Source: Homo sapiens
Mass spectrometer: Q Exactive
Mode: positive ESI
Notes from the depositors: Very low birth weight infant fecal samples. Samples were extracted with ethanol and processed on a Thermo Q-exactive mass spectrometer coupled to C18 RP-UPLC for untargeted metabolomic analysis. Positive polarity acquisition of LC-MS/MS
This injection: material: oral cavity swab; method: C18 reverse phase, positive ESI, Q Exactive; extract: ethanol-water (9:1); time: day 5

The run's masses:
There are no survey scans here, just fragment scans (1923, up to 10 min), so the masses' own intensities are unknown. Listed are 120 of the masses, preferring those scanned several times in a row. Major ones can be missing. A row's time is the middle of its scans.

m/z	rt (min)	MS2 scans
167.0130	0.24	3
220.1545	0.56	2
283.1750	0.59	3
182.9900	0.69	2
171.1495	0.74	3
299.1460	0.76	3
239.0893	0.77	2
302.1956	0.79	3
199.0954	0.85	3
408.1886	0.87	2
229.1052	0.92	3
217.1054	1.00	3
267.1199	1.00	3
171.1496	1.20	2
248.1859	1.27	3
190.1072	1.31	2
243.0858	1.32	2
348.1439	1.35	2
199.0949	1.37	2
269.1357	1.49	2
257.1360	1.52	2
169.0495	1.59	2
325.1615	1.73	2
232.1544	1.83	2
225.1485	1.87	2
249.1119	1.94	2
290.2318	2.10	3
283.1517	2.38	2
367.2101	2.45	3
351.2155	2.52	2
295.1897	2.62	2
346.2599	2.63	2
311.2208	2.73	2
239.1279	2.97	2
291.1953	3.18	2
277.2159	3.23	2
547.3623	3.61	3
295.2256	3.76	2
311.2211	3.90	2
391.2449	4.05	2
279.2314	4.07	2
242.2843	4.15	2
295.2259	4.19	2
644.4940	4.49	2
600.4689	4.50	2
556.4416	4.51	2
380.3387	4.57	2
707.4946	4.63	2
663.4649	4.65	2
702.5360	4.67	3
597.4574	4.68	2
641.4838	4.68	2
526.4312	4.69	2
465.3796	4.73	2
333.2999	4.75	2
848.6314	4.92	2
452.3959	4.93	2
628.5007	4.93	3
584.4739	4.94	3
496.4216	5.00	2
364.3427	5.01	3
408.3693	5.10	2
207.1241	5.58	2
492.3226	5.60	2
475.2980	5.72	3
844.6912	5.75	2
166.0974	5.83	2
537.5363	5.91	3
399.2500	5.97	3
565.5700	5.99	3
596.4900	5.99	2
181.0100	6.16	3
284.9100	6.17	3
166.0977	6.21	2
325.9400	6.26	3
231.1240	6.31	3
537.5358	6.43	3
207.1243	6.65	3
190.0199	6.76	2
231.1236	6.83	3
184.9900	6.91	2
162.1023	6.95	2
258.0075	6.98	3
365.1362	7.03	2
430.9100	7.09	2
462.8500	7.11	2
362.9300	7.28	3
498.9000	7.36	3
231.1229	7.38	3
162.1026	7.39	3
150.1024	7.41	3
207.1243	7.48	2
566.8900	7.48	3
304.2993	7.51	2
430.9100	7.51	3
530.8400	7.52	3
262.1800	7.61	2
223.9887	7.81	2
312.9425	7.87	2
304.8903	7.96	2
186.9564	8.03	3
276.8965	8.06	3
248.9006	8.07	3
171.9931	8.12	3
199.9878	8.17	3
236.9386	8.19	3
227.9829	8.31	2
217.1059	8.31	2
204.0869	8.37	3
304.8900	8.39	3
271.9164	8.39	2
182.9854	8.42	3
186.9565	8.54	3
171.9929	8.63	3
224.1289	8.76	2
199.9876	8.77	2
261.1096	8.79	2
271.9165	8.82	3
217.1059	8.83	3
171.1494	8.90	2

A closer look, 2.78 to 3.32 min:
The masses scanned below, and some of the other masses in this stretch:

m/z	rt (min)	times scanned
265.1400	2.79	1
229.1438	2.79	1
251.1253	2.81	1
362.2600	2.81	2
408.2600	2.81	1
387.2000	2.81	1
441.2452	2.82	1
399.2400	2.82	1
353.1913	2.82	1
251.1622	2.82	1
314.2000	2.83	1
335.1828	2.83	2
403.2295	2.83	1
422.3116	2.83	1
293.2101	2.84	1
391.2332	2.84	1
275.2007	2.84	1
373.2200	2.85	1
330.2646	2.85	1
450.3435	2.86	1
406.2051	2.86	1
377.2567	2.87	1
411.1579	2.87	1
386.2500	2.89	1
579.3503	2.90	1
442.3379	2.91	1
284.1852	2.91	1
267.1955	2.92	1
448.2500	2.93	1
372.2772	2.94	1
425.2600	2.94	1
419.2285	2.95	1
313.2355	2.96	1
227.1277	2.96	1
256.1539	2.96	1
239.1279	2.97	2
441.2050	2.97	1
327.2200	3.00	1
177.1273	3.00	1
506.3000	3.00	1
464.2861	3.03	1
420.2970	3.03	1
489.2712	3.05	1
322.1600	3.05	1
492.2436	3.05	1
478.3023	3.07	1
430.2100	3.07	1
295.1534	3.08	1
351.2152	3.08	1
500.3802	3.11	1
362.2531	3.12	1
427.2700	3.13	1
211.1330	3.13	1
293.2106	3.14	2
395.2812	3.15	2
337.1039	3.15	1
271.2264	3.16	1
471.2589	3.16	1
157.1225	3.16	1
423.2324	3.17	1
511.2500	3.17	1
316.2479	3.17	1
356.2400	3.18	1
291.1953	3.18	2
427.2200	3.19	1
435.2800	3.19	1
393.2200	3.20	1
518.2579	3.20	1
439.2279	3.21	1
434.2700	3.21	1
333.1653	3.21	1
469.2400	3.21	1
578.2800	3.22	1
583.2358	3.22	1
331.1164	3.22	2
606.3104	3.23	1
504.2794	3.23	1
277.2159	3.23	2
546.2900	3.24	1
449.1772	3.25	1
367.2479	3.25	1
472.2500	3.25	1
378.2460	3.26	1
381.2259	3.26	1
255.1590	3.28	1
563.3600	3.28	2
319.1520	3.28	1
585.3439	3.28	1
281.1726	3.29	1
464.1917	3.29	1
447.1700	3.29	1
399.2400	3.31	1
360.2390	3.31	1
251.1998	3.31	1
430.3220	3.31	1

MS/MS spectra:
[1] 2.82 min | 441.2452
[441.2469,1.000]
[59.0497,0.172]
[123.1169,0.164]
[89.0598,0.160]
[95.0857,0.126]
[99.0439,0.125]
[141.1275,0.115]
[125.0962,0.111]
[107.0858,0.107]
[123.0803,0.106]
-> Low-mass fragments fit 123.1169 C9H15+, 107.0858 C8H11+, 95.0857 C7H11+, 89.0598 C4H9O2+, 59.0497 C3H7O+. No confident formula. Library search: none.

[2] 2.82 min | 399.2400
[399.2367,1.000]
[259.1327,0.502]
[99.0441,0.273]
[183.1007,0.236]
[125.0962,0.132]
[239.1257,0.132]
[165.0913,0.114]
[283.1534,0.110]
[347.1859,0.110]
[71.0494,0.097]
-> Tentative composition C21H35O7+. A better scan would help confirm this.
Peaks: m/z 399.2367 precursor; m/z 347.1859 C20H27O5+; m/z 283.1534 C15H23O5+; m/z 183.1007 C10H15O3+; m/z 165.0913 C10H13O2+; m/z 125.0962 C8H13O+; m/z 99.0441 C5H7O2+; m/z 71.0494 C4H7O+

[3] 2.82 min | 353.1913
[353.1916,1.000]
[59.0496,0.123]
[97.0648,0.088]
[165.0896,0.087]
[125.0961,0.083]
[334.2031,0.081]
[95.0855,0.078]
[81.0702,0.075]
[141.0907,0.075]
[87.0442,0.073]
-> Tentative composition C17H30NaO6+. A better scan would help confirm this.
Peaks: m/z 353.1916 precursor; m/z 165.0896 C8H14NaO2+; m/z 141.0907 C8H13O2+; m/z 125.0961 C8H13O+; m/z 97.0648 C6H9O+; m/z 95.0855 C7H11+; m/z 87.0442 C4H7O2+; m/z 81.0702 C6H9+; m/z 59.0496 C3H7O+

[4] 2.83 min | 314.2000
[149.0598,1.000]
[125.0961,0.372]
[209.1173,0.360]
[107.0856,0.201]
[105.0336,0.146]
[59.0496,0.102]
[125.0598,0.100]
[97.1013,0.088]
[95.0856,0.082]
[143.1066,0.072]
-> Low-mass fragments fit 107.0856 C8H11+, 97.1013 C7H13+, 95.0856 C7H11+, 59.0496 C3H7O+. No confident formula. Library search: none.

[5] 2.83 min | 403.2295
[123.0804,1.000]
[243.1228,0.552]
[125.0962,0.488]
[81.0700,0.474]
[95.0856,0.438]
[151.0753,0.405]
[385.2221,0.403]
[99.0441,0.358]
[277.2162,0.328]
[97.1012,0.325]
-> Low-mass fragments fit 97.1012 C7H13+, 95.0856 C7H11+, 81.0700 C6H9+. No confident formula. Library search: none.

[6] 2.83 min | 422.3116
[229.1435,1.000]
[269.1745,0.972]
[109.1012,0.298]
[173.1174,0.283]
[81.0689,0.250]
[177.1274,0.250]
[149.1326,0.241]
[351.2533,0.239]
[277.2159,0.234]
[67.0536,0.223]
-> Probably MG 18:1;O3, C21H40O7, as [M+NH4]+.
Peaks: m/z 351.2533 C21H35O4+; m/z 277.2159 C18H29O2+; m/z 229.1435 C12H21O4+; m/z 177.1274 C12H17O+; m/z 173.1174 C9H17O3+; m/z 149.1326 C11H17+; m/z 109.1012 C8H13+; m/z 81.0689 C6H9+; m/z 67.0536 C5H7+

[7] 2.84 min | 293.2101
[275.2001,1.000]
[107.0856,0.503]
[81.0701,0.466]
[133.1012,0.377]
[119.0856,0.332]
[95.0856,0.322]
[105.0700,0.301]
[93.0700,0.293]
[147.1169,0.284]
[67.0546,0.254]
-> Ion formula C18H29O3+; adduct and structure open.
Peaks: m/z 275.2001 C18H27O2+ (H2O lost); m/z 147.1169 C11H15+; m/z 133.1012 C10H13+; m/z 119.0856 C9H11+; m/z 107.0856 C8H11+; m/z 105.0700 C8H9+; m/z 95.0856 C7H11+; m/z 93.0700 C7H9+; m/z 81.0701 C6H9+; m/z 67.0546 C5H7+

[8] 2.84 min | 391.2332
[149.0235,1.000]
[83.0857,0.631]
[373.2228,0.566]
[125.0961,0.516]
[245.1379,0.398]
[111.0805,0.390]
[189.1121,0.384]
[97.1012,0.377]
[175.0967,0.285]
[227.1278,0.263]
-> Tentative composition C19H35O8+.
Peaks: m/z 373.2228 C19H33O7+ (H2O lost); m/z 245.1379 C12H21O5+; m/z 227.1278 C12H19O4+; m/z 189.1121 C9H17O4+; m/z 175.0967 C8H15O4+; m/z 149.0235 C8H5O3+; m/z 125.0961 C8H13O+; m/z 111.0805 C7H11O+; m/z 97.1012 C7H13+; m/z 83.0857 C6H11+

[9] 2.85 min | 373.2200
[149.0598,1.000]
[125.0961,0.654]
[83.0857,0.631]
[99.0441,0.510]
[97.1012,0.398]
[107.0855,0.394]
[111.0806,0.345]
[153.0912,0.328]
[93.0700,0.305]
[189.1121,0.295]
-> Tentative composition C19H33O7+.
Peaks: m/z 189.1121 C9H17O4+; m/z 153.0912 C9H13O2+; m/z 149.0598 C9H9O2+; m/z 125.0961 C8H13O+; m/z 111.0806 C7H11O+; m/z 107.0855 C8H11+; m/z 99.0441 C5H7O2+; m/z 97.1012 C7H13+; m/z 93.0700 C7H9+; m/z 83.0857 C6H11+

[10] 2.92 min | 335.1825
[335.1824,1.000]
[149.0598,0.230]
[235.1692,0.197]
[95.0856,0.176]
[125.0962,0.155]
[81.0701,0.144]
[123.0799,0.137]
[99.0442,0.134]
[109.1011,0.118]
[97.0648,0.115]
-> Ion formula C17H28NaO5+; adduct and structure open. Another ion of the same compound would help confirm this.
Peaks: m/z 335.1824 precursor; m/z 235.1692 C15H23O2+; m/z 149.0598 C9H9O2+; m/z 125.0962 C8H13O+; m/z 123.0799 C8H11O+; m/z 109.1011 C8H13+; m/z 99.0442 C5H7O2+; m/z 97.0648 C6H9O+; m/z 95.0856 C7H11+; m/z 81.0701 C6H9+

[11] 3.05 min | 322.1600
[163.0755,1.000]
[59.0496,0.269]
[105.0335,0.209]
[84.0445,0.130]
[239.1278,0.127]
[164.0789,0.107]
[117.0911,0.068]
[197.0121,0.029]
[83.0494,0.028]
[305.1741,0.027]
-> Low-mass fragments fit 84.0445 C4H6NO+, 59.0496 C3H7O+. Tentative formulas, best first: C12H24N3O7+, score 0.14. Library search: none.

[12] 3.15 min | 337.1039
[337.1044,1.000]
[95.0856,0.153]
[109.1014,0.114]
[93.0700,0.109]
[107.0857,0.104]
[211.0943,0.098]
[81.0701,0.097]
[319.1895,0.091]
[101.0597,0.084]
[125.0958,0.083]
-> Tentative composition C15H22KO6+. A better scan would help confirm this.
Peaks: m/z 337.1044 precursor; m/z 125.0958 C8H13O+; m/z 109.1014 C8H13+; m/z 107.0857 C8H11+; m/z 101.0597 C5H9O2+; m/z 95.0856 C7H11+; m/z 93.0700 C7H9+; m/z 81.0701 C6H9+

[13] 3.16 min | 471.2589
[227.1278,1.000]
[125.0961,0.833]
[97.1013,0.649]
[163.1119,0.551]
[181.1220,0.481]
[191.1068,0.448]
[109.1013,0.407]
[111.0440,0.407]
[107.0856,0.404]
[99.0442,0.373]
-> Tentative composition C24H39O9+.
Peaks: m/z 227.1278 C12H19O4+; m/z 191.1068 C12H15O2+; m/z 181.1220 C11H17O2+; m/z 163.1119 C11H15O+; m/z 125.0961 C8H13O+; m/z 111.0440 C6H7O2+; m/z 109.1013 C8H13+; m/z 107.0856 C8H11+; m/z 99.0442 C5H7O2+; m/z 97.1013 C7H13+

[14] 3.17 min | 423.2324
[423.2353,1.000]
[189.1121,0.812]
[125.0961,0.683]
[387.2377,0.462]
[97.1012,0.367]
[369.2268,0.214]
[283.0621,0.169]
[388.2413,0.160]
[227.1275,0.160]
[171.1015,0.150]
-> Low-mass fragments fit 97.1012 C7H13+. No confident formula. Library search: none.

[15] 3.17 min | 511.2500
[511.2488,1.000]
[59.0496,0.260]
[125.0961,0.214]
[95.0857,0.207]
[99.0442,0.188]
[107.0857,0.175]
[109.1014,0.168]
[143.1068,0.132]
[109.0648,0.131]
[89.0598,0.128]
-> Ion C24H40NaO10+, likely [M+Na]+ of C24H40O10; structure open.
Peaks: m/z 511.2488 precursor; m/z 143.1068 C8H15O2+; m/z 125.0961 C8H13O+; m/z 109.1014 C8H13+; m/z 109.0648 C7H9O+; m/z 107.0857 C8H11+; m/z 99.0442 C5H7O2+; m/z 95.0857 C7H11+; m/z 89.0598 C4H9O2+; m/z 59.0496 C3H7O+

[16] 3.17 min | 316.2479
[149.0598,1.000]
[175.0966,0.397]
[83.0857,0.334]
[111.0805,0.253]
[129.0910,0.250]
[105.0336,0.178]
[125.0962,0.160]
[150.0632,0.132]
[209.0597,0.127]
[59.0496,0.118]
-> Tentative composition C17H34NO4+. A better scan would help confirm this.
Peaks: m/z 175.0966 C8H15O4+; m/z 149.0598 C9H9O2+; m/z 129.0910 C7H13O2+; m/z 125.0962 C8H13O+; m/z 111.0805 C7H11O+; m/z 105.0336 C7H5O+; m/z 83.0857 C6H11+; m/z 59.0496 C3H7O+

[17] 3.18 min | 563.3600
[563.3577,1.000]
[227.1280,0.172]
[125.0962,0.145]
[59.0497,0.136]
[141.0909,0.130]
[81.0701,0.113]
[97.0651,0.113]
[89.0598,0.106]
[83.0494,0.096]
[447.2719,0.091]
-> Low-mass fragments fit 97.0651 C6H9O+, 89.0598 C4H9O2+, 83.0494 C5H7O+, 81.0701 C6H9+, 59.0497 C3H7O+. Tentative formulas, best first: C32H51O8+, score 0.38. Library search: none.

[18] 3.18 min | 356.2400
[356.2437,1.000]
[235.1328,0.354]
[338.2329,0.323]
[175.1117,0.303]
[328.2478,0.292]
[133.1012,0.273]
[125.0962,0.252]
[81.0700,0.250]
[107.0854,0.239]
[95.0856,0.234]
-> Tentative composition C19H34NO5+.
Peaks: m/z 356.2437 precursor; m/z 338.2329 C19H32NO4+ (H2O lost); m/z 328.2478 C18H34NO4+ (CO lost); m/z 175.1117 C12H15O+; m/z 133.1012 C10H13+; m/z 125.0962 C8H13O+; m/z 107.0854 C8H11+; m/z 95.0856 C7H11+; m/z 81.0700 C6H9+

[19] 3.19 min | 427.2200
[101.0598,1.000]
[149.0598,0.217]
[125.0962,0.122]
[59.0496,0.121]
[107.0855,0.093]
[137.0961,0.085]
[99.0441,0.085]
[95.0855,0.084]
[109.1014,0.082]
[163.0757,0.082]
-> Low-mass fragments fit 109.1014 C8H13+, 107.0855 C8H11+, 95.0855 C7H11+, 59.0496 C3H7O+. Tentative formulas, best first: C18H35O11+, score 0.17. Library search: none.

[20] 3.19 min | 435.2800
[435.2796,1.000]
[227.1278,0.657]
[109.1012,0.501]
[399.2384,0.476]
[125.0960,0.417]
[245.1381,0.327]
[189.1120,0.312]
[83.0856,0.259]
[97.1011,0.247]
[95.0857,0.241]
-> Low-mass fragments fit 109.1012 C8H13+, 97.1011 C7H13+, 95.0857 C7H11+, 83.0856 C6H11+. No confident formula. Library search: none.

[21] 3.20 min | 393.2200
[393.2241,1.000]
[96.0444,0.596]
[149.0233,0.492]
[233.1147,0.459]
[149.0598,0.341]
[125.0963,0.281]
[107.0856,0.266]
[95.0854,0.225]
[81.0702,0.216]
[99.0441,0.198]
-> Low-mass fragments fit 125.0963 C8H13O+, 107.0856 C8H11+, 95.0854 C7H11+, 81.0702 C6H9+. No confident formula. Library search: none.

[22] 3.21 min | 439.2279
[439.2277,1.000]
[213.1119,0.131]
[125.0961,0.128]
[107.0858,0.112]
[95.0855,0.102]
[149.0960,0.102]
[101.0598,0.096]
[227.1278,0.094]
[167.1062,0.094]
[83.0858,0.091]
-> Ion C21H36NaO8+, likely [M+Na]+ of C21H36O8; structure open. A better scan would help confirm this.
Peaks: m/z 439.2277 precursor; m/z 227.1278 C12H19O4+; m/z 213.1119 C11H17O4+; m/z 167.1062 C10H15O2+; m/z 149.0960 C10H13O+; m/z 125.0961 C8H13O+; m/z 107.0858 C8H11+; m/z 101.0598 C5H9O2+; m/z 95.0855 C7H11+; m/z 83.0858 C6H11+

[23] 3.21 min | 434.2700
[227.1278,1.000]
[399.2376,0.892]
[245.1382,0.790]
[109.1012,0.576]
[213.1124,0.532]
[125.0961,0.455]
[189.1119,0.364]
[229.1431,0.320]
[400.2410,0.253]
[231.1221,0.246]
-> Elutes with scan 22, and the two masses fit one molecule, C21H36O8, as [M+Na]+ there and [M+NH4]+ here. Going by this scan only: Low-mass fragments fit 109.1012 C8H13+. No confident formula. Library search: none.

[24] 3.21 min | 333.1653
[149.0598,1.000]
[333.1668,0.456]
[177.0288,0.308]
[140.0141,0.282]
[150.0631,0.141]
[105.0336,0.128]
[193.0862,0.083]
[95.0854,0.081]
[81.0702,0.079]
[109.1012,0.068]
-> Tentative composition C17H26NaO5+. Another ion of the same compound would help confirm this.
Peaks: m/z 333.1668 precursor; m/z 193.0862 C11H13O3+; m/z 149.0598 C9H9O2+; m/z 109.1012 C8H13+; m/z 105.0336 C7H5O+; m/z 95.0854 C7H11+; m/z 81.0702 C6H9+

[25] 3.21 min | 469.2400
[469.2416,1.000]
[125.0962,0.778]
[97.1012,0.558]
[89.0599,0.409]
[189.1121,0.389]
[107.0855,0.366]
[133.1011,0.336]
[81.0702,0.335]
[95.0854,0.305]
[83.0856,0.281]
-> Tentative composition C22H38NaO9+.
Peaks: m/z 469.2416 precursor; m/z 189.1121 C9H17O4+; m/z 133.1011 C10H13+; m/z 125.0962 C8H13O+; m/z 107.0855 C8H11+; m/z 97.1012 C7H13+; m/z 95.0854 C7H11+; m/z 89.0599 C4H9O2+; m/z 83.0856 C6H11+; m/z 81.0702 C6H9+

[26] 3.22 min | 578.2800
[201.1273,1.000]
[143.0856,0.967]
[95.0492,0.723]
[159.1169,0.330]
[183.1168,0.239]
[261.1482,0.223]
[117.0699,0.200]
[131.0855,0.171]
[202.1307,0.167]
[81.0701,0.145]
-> Ion C26H44NO13+, likely [M+NH4]+ of C26H40O13; structure open.
Peaks: m/z 261.1482 C16H21O3+; m/z 201.1273 C14H17O+; m/z 183.1168 C14H15+; m/z 159.1169 C12H15+; m/z 143.0856 C11H11+; m/z 131.0855 C10H11+; m/z 117.0699 C9H9+; m/z 95.0492 C6H7O+; m/z 81.0701 C6H9+

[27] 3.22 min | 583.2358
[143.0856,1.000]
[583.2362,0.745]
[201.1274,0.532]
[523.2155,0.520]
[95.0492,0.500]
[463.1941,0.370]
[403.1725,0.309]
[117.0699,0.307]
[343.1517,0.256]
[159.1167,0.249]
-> Comes out with scan 26, and together they fit one molecule, C26H40O13, as [M+NH4]+ there and [M+Na]+ here. The ion is then C26H40NaO13+.
Peaks: m/z 583.2362 precursor; m/z 523.2155 C24H36NaO11+ (C2H4O2 lost); m/z 403.1725 C20H28NaO7+; m/z 343.1517 C18H24NaO5+; m/z 201.1274 C14H17O+; m/z 159.1167 C12H15+; m/z 143.0856 C11H11+; m/z 117.0699 C9H9+; m/z 95.0492 C6H7O+

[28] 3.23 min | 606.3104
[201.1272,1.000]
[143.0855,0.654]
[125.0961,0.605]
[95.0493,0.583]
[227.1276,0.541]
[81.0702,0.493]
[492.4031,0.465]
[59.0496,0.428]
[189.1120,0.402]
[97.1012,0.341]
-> Low-mass fragments fit 143.0855 C11H11+, 97.1012 C7H13+, 81.0702 C6H9+, 59.0496 C3H7O+. Tentative formulas, best first: C28H48NO13+, score 0.40; C32H48NO8S+, score 0.13. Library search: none.

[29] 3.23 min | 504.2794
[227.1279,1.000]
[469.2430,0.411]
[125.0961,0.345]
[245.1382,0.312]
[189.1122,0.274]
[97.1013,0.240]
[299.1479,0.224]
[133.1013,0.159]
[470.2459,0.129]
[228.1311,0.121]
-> Ion C24H42NO10+, likely [M+NH4]+ of C24H38O10; structure open. A better scan would help confirm this.
Peaks: m/z 469.2430 C24H37O9+ (H2O + NH3 lost); m/z 299.1479 C15H23O6+; m/z 245.1382 C12H21O5+; m/z 227.1279 C12H19O4+; m/z 189.1122 C9H17O4+; m/z 133.1013 C10H13+; m/z 125.0961 C8H13O+; m/z 97.1013 C7H13+

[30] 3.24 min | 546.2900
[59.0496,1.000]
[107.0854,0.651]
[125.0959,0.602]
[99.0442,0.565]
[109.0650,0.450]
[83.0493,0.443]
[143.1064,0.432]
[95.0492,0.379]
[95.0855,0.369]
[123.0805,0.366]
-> Tentative composition C24H45NNaO11+. Another ion of the same compound would help confirm this.
Peaks: m/z 143.1064 C8H15O2+; m/z 125.0959 C8H13O+; m/z 123.0805 C8H11O+; m/z 109.0650 C7H9O+; m/z 107.0854 C8H11+; m/z 99.0442 C5H7O2+; m/z 95.0855 C7H11+; m/z 95.0492 C6H7O+; m/z 83.0493 C5H7O+; m/z 59.0496 C3H7O+

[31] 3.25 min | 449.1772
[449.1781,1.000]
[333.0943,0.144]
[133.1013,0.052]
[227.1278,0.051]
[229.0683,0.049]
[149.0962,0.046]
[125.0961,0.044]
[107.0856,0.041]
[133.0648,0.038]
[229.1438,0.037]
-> Tentative composition C21H30NaO9+. Another ion of the same compound would help confirm this.
Peaks: m/z 449.1781 precursor; m/z 333.0943 C15H18NaO7+; m/z 229.1438 C12H21O4+; m/z 229.0683 C8H14NaO6+; m/z 227.1278 C12H19O4+; m/z 149.0962 C10H13O+; m/z 133.1013 C10H13+; m/z 133.0648 C9H9O+; m/z 125.0961 C8H13O+; m/z 107.0856 C8H11+

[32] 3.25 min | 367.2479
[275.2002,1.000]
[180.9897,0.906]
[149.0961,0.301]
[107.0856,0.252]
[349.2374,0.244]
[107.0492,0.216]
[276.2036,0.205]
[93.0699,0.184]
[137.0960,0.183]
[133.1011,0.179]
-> Tentatively the lipid MG 18:4;O (C21H34O5, [M+H]+).
Peaks: m/z 349.2374 C21H33O4+ (H2O lost); m/z 275.2002 C18H27O2+ (C3H8O3 lost); m/z 149.0961 C10H13O+; m/z 137.0960 C9H13O+; m/z 133.1011 C10H13+; m/z 107.0856 C8H11+; m/z 107.0492 C7H7O+; m/z 93.0699 C7H9+

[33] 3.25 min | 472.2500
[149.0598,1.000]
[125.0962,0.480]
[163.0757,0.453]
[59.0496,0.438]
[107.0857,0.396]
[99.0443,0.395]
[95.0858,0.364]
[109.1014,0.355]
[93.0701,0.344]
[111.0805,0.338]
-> Tentative composition C21H39NNaO9+. Another ion of the same compound would help confirm this.
Peaks: m/z 163.0757 C10H11O2+; m/z 149.0598 C9H9O2+; m/z 125.0962 C8H13O+; m/z 111.0805 C7H11O+; m/z 109.1014 C8H13+; m/z 107.0857 C8H11+; m/z 99.0443 C5H7O2+; m/z 95.0858 C7H11+; m/z 93.0701 C7H9+; m/z 59.0496 C3H7O+

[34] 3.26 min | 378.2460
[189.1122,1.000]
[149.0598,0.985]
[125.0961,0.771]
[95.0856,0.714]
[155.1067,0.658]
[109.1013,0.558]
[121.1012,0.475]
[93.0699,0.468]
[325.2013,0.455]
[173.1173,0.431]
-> Low-mass fragments fit 121.1012 C9H13+, 109.1013 C8H13+, 95.0856 C7H11+, 93.0699 C7H9+. No confident formula. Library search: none.

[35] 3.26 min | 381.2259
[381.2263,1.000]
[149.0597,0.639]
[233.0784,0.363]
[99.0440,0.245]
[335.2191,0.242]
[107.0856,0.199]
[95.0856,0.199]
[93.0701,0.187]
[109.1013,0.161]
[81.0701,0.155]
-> Tentatively the lipid MG 18:5;O2 (C21H32O6, [M+H]+). A better scan would help confirm this.
Peaks: m/z 381.2263 precursor; m/z 149.0597 C9H9O2+; m/z 109.1013 C8H13+; m/z 107.0856 C8H11+; m/z 99.0440 C5H7O2+; m/z 95.0856 C7H11+; m/z 93.0701 C7H9+; m/z 81.0701 C6H9+

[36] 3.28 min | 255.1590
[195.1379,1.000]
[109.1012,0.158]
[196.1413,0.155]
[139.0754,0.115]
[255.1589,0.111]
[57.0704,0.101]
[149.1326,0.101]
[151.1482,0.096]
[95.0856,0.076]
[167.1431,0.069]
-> Ion C14H23O4+, likely [M+H]+ of C14H22O4; structure open.
Peaks: m/z 255.1589 precursor; m/z 195.1379 C12H19O2+ (C2H4O2 lost); m/z 167.1431 C11H19O+ (C3H4O3 lost); m/z 151.1482 C11H19+; m/z 149.1326 C11H17+; m/z 139.0754 C8H11O2+; m/z 109.1012 C8H13+; m/z 95.0856 C7H11+; m/z 57.0704 C4H9+

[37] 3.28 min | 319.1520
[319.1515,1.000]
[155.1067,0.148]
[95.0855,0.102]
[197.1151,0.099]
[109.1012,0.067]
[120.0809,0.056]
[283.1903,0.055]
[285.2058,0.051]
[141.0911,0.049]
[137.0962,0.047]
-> Low-mass fragments fit 120.0809 C8H10N+, 109.1012 C8H13+, 95.0855 C7H11+. No confident formula. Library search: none.

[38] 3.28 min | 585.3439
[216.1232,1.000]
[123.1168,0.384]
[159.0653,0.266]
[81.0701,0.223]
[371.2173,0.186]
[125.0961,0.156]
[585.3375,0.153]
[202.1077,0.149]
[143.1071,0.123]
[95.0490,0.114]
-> Tentative composition C34H49O8+. Another ion of the same compound would help confirm this.
Peaks: m/z 585.3375 precursor; m/z 159.0653 C7H11O4+; m/z 143.1071 C8H15O2+; m/z 125.0961 C8H13O+; m/z 123.1168 C9H15+; m/z 95.0490 C6H7O+; m/z 81.0701 C6H9+

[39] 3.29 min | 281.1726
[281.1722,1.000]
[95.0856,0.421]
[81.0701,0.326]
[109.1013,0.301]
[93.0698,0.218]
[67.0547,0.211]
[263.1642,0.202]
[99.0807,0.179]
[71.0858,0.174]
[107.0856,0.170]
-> Ion C14H26NaO4+, likely [M+Na]+ of C14H26O4; structure open.
Structure candidates for C14H26O4 [M+Na]+, most likely first: Tetradecanedioic acid, O=C(O)CCCCCCCCCCCCC(=O)O: 17%; not listed: 83%
Peaks: m/z 281.1722 precursor; m/z 109.1013 C8H13+; m/z 107.0856 C8H11+; m/z 99.0807 C6H11O+; m/z 95.0856 C7H11+; m/z 93.0698 C7H9+; m/z 81.0701 C6H9+; m/z 71.0858 C5H11+; m/z 67.0547 C5H7+

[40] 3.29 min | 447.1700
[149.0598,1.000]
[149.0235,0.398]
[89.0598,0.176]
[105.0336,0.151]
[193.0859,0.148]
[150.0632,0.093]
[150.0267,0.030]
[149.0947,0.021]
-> Low-mass fragments fit 89.0598 C4H9O2+. Tentative formulas, best first: C21H27N4O5S+, score 0.24. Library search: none.

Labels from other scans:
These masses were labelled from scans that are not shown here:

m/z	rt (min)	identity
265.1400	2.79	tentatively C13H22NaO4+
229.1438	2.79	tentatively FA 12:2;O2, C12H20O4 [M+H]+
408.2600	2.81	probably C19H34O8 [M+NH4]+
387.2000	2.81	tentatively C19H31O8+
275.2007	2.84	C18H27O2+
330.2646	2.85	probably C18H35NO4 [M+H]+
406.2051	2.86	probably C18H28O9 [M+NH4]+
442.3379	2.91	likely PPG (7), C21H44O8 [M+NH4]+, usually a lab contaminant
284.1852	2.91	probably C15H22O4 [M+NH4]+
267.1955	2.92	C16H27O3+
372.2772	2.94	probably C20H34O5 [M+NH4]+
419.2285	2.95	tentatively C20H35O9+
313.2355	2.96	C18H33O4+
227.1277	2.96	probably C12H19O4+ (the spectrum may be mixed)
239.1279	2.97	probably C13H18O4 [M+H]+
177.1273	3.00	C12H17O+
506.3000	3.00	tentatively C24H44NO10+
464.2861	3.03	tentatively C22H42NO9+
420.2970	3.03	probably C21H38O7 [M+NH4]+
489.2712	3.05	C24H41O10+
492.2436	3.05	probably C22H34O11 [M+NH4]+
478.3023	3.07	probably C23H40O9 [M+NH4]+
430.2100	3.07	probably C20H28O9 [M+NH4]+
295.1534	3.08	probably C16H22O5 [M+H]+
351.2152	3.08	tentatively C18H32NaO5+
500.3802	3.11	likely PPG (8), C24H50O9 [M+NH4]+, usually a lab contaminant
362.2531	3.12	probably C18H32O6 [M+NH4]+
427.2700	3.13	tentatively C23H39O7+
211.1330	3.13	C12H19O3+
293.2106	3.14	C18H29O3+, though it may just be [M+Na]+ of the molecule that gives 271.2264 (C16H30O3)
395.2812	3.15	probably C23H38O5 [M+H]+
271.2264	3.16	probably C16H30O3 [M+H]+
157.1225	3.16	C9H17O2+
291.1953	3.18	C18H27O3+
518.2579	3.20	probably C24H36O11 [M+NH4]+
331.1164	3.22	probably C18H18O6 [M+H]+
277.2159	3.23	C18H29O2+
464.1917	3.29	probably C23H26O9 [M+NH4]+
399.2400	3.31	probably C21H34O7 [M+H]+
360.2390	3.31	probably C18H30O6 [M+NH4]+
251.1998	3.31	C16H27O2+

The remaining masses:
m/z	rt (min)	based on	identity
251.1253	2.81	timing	probably [M+Na]+ of the molecule that gives 229.1438 (tentatively FA 12:2;O2)
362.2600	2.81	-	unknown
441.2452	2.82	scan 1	unknown
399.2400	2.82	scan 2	tentatively C21H35O7+
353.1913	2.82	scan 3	tentatively C17H30NaO6+
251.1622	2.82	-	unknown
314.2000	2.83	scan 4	unknown
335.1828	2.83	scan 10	probably C17H28NaO5+
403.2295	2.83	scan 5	unknown
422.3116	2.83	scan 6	likely MG 18:1;O3, C21H40O7 [M+NH4]+
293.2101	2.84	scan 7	C18H29O3+
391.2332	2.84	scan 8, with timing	probably [M+H]+ of the molecule that gives 408.2600 (C19H34O8)
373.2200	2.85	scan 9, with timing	probably [M+H-H2O]+ of the molecule that gives 408.2600 (C19H34O8)
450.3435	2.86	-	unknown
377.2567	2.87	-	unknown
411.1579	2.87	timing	probably [M+Na]+ of the molecule that gives 406.2051 (C18H28O9)
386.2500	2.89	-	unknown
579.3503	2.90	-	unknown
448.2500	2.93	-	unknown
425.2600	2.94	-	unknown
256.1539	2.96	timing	probably [M+NH4]+ of the molecule that gives 239.1279 (C13H18O4)
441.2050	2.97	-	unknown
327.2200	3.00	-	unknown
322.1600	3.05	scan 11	unknown
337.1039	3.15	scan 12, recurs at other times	tentatively C15H22KO6+ (perhaps background, or a peak's tail)
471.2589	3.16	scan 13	tentatively C24H39O9+
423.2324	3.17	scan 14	unknown
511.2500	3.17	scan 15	probably C24H40O10 [M+Na]+
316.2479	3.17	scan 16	tentatively C17H34NO4+
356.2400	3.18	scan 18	tentatively C19H34NO5+
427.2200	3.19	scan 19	unknown
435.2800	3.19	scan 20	unknown
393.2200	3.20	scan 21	unknown
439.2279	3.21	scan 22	probably C21H36O8 [M+Na]+
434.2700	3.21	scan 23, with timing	probably [M+NH4]+ of the molecule that gives 439.2279 (C21H36O8)
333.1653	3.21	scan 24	tentatively C17H26NaO5+
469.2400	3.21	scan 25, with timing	tentatively C22H38NaO9+, though it may just be [M+H-H2O]+ of the molecule that gives 504.2794 (C24H38O10)
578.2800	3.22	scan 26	probably C26H40O13 [M+NH4]+
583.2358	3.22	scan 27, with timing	probably [M+Na]+ of the molecule that gives 578.2800 (C26H40O13)
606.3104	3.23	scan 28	unknown
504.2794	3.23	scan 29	probably C24H38O10 [M+NH4]+
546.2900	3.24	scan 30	tentatively C24H45NNaO11+
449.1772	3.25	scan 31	tentatively C21H30NaO9+
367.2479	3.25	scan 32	tentatively MG 18:4;O, C21H34O5 [M+H]+
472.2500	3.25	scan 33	tentatively C21H39NNaO9+
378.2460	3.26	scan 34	unknown
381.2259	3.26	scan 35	tentatively MG 18:5;O2, C21H32O6 [M+H]+
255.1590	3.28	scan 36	probably C14H22O4 [M+H]+
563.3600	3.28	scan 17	unknown
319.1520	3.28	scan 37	unknown
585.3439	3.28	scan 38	tentatively C34H49O8+
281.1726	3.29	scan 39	probably C14H26O4 [M+Na]+
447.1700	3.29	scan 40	unknown
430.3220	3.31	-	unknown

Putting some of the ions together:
- At 2.79 min, 2 masses probably come from one molecule, tentatively FA 12:2;O2 (C12H20O4): 229.1438 [M+H]+ and 251.1253 [M+Na]+.
- At 2.81 min, 3 masses probably come from one molecule, C19H34O8: 408.2600 [M+NH4]+, 391.2332 [M+H]+ and 373.2200 [M+H-H2O]+.
- At 2.86 min, 2 masses probably come from one molecule, C18H28O9: 406.2051 [M+NH4]+ and 411.1579 [M+Na]+.
- At 2.97 min, 2 masses probably come from one molecule, C13H18O4: 239.1279 [M+H]+ and 256.1539 [M+NH4]+.
- At 3.21 min, 2 masses probably come from one molecule, C21H36O8: 439.2279 [M+Na]+ and 434.2700 [M+NH4]+.
- At 3.22 min, 2 masses probably come from one molecule, C26H40O13: 578.2800 [M+NH4]+ and 583.2358 [M+Na]+.